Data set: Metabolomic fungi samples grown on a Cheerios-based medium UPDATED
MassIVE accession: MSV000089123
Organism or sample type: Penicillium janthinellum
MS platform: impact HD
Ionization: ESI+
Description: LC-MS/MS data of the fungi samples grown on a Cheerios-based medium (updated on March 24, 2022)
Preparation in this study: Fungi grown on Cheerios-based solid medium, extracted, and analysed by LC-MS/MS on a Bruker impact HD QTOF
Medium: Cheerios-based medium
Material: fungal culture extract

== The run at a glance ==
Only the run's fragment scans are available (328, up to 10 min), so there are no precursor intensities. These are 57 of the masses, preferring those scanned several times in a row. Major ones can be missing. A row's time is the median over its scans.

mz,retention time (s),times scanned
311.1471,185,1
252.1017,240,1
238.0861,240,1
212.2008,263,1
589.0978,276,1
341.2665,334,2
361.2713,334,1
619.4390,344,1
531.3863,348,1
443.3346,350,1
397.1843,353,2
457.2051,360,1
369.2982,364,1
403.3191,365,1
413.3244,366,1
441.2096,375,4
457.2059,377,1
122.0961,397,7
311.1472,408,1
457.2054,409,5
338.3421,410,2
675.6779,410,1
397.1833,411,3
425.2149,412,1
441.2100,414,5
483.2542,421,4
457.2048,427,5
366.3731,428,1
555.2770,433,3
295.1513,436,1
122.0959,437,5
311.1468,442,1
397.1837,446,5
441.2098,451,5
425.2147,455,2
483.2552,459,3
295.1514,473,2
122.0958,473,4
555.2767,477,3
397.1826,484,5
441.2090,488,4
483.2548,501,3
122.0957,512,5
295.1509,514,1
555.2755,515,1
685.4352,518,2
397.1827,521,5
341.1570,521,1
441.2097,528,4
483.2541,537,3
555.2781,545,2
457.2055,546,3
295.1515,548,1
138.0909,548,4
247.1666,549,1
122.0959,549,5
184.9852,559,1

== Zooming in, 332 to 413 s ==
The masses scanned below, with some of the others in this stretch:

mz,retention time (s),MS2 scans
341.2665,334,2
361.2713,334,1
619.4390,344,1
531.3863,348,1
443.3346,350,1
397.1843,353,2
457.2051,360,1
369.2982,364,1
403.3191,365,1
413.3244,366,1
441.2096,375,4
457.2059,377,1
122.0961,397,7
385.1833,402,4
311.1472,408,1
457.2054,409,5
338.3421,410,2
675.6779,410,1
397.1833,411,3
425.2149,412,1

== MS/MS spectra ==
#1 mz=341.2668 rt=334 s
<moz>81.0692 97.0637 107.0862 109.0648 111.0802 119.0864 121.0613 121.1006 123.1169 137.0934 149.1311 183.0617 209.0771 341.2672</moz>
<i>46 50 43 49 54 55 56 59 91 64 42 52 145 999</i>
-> Best ion formula, uncertain: C20H37O4+. This scan alone may not settle the call.

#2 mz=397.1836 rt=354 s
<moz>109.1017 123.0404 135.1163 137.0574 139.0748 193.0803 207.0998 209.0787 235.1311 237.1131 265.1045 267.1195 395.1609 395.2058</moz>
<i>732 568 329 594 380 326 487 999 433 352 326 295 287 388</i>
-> Low-mass fragments fit 135.1163 C10H15+, 109.1017 C8H13+. Formula candidates: C18H30NaO8+, score 0.09.

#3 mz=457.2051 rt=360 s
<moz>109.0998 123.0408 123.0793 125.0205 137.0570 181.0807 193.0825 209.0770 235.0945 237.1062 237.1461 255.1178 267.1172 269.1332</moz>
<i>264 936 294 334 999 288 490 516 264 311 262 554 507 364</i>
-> Best ion formula, uncertain: C20H34NaO10+. This spectrum alone may not be enough to confirm it.
Peak formulas, by exact mass:
  109.0998 C8H13+
  123.0793 C8H11O+
  125.0205 C4H6NaO3+
  237.1461 C12H22NaO3+

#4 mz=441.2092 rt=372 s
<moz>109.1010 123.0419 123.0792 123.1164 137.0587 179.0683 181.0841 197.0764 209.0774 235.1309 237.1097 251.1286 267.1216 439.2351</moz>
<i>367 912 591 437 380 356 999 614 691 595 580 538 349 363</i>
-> C20H34NaO9+; most likely C20H34O9 as [M+Na]+. No structure assigned. This scan alone may not settle the call.
Peak formulas, by exact mass:
  109.1010 C8H13+
  123.0792 C8H11O+
  123.1164 C9H15+
  251.1286 C14H19O4+

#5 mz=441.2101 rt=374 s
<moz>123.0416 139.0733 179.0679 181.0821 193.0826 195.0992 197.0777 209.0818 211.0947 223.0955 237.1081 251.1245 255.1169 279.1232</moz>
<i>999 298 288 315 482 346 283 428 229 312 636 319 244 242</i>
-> C20H34NaO9+; most likely C20H34O9 as [M+Na]+. No structure assigned. This scan alone may not settle the call.
Peak formulas, by exact mass:
  139.0733 C6H12NaO2+
  251.1245 C12H20NaO4+

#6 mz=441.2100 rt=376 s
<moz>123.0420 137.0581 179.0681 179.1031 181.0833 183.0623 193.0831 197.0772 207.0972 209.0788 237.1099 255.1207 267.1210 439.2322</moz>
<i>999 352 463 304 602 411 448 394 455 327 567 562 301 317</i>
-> C20H34NaO9+; most likely C20H34O9 as [M+Na]+. No structure assigned. This scan alone may not settle the call.
Peak formulas, by exact mass:
  207.0972 C10H16NaO3+

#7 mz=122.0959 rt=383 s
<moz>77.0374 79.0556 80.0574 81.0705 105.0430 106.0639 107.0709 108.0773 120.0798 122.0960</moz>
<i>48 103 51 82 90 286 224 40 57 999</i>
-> Best ion formula, uncertain: C8H12N+. This scan alone may not settle the call.

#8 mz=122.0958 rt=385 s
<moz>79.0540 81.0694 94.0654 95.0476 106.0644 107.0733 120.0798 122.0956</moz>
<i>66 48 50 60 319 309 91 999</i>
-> C8H12N+; most likely C8H11N as [M+H]+. No structure assigned.
Possible structures for C8H11N [M+H]+ (probability):
  2,4,6-Trimethylpyridine, Cc1cc(C)nc(C)c1 (21%)
  3,5-Xylidine, Cc1cc(C)cc(N)c1 (4%)
  2,3-Xylidine, Cc1cccc(N)c1C (3%)
  2,4-Dimethylaniline, Cc1ccc(N)c(C)c1 (3%)
  something else (69%)
Peak formulas, by exact mass:
  79.0540 C6H7+ loss of C2H5N
  81.0694 C6H9+ loss of C2H3N
  94.0654 C6H8N+ loss of C2H4
  106.0644 C7H8N+ loss of CH4
  107.0733 C7H9N+•
  122.0956 C8H12N+ (precursor)

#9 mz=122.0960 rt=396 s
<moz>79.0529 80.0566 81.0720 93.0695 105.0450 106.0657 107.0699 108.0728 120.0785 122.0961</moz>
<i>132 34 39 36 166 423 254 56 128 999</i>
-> Best ion formula, uncertain: C8H12N+. This scan alone may not settle the call.

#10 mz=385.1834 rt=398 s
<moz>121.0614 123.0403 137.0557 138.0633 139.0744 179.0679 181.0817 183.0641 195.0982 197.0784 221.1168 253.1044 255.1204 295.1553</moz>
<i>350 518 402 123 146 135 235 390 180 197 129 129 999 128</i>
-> Best ion formula, uncertain: C17H30NaO8+.
Peak formulas, by exact mass:
  139.0744 C8H11O2+
  253.1044 C11H18NaO5+

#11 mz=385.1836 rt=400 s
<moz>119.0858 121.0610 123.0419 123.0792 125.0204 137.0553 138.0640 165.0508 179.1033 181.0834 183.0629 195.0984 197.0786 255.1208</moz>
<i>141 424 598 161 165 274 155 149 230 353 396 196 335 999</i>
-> Best ion formula, uncertain: C17H30NaO8+.
Peak formulas, by exact mass:
  119.0858 C9H11+
  123.0792 C8H11O+
  125.0204 C4H6NaO3+

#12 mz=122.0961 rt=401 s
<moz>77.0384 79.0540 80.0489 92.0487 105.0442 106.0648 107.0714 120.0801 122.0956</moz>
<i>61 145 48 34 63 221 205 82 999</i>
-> C8H12N+; most likely C8H11N as [M+H]+. No structure assigned.
Possible structures for C8H11N [M+H]+ (probability):
  2,4,6-Trimethylpyridine, Cc1cc(C)nc(C)c1 (21%)
  3,5-Xylidine, Cc1cc(C)cc(N)c1 (4%)
  2,3-Xylidine, Cc1cccc(N)c1C (3%)
  2,4-Dimethylaniline, Cc1ccc(N)c(C)c1 (3%)
  something else (69%)
Peak formulas, by exact mass:
  77.0384 C6H5+ loss of C2H7N
  79.0540 C6H7+ loss of C2H5N
  80.0489 C5H6N+ loss of C3H6
  92.0487 C6H6N+ loss of C2H6
  106.0648 C7H8N+ loss of CH4
  122.0956 C8H12N+ (precursor)

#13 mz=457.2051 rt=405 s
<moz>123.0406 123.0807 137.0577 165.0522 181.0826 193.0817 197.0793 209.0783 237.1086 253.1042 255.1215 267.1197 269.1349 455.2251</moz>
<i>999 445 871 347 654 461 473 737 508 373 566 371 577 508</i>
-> C20H34NaO10+; most likely C20H34O10 as [M+Na]+. No structure assigned. This scan alone may not settle the call.
Peak formulas, by exact mass:
  123.0807 C8H11O+
  253.1042 C11H18NaO5+
  269.1349 C12H22NaO5+

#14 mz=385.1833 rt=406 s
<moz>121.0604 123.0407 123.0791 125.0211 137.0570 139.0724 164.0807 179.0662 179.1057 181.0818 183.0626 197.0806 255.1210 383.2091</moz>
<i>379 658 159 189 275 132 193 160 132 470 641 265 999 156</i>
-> Best ion formula, uncertain: C17H30NaO8+.
Peak formulas, by exact mass:
  123.0791 C8H11O+
  125.0211 C4H6NaO3+
  139.0724 C6H12NaO2+

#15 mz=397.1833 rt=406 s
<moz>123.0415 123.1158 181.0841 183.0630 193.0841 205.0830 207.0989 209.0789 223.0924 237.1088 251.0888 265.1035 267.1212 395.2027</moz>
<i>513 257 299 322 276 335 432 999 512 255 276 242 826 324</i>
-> C18H30NaO8+; most likely C18H30O8 as [M+Na]+. No structure assigned. This scan alone may not settle the call.
Peak formulas, by exact mass:
  123.1158 C9H15+
  205.0830 C10H14NaO3+
  207.0989 C10H16NaO3+
  251.0888 C11H16NaO5+
  265.1035 C12H18NaO5+

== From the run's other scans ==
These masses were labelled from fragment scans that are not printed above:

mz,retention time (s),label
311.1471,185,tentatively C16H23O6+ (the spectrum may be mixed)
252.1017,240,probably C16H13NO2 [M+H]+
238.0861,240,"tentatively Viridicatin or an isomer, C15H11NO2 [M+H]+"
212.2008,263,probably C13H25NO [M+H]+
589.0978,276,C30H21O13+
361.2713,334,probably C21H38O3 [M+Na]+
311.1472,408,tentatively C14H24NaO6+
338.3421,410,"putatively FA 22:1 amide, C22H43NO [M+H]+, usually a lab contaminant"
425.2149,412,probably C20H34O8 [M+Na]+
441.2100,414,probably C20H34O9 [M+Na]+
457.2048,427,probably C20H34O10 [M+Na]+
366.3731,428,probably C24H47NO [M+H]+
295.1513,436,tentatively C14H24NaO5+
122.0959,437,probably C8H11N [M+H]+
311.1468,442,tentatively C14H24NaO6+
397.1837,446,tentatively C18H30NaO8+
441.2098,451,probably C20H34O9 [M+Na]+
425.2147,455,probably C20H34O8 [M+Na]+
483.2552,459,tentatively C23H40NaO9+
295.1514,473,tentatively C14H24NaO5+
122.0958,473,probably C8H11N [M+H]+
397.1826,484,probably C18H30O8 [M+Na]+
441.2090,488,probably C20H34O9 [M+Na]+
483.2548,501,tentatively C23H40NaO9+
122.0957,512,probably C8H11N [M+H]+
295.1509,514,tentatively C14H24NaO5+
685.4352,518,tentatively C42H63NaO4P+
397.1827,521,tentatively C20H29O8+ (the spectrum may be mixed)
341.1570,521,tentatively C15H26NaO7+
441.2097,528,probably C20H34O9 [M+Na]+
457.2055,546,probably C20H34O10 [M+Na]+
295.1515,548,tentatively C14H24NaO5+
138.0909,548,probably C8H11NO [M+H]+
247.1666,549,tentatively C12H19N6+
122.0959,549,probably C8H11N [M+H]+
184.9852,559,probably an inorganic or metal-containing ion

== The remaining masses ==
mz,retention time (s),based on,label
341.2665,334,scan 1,tentatively C20H37O4+
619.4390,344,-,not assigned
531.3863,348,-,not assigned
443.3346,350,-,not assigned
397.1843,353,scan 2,not assigned
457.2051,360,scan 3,tentatively C20H34NaO10+
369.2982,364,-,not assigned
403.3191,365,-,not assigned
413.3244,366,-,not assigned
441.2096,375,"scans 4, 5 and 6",probably C20H34O9 [M+Na]+
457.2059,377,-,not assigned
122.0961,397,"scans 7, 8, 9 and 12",probably C8H11N [M+H]+
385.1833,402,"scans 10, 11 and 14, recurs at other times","tentatively C17H30NaO8+ (perhaps background, or a peak's tail)"
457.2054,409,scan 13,probably C20H34O10 [M+Na]+
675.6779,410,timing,"probably [2M+H]+ of the molecule that gives 338.3421 (putatively FA 22:1 amide), usually a lab contaminant"
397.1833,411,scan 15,probably C18H30O8 [M+Na]+
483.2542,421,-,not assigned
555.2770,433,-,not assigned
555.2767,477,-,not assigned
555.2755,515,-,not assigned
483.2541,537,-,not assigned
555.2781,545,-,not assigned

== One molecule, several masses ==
- At 410 s, 2 masses probably come from one molecule, putatively FA 22:1 amide (C22H43NO), usually a lab contaminant: 338.3421 [M+H]+ and 675.6779 [2M+H]+.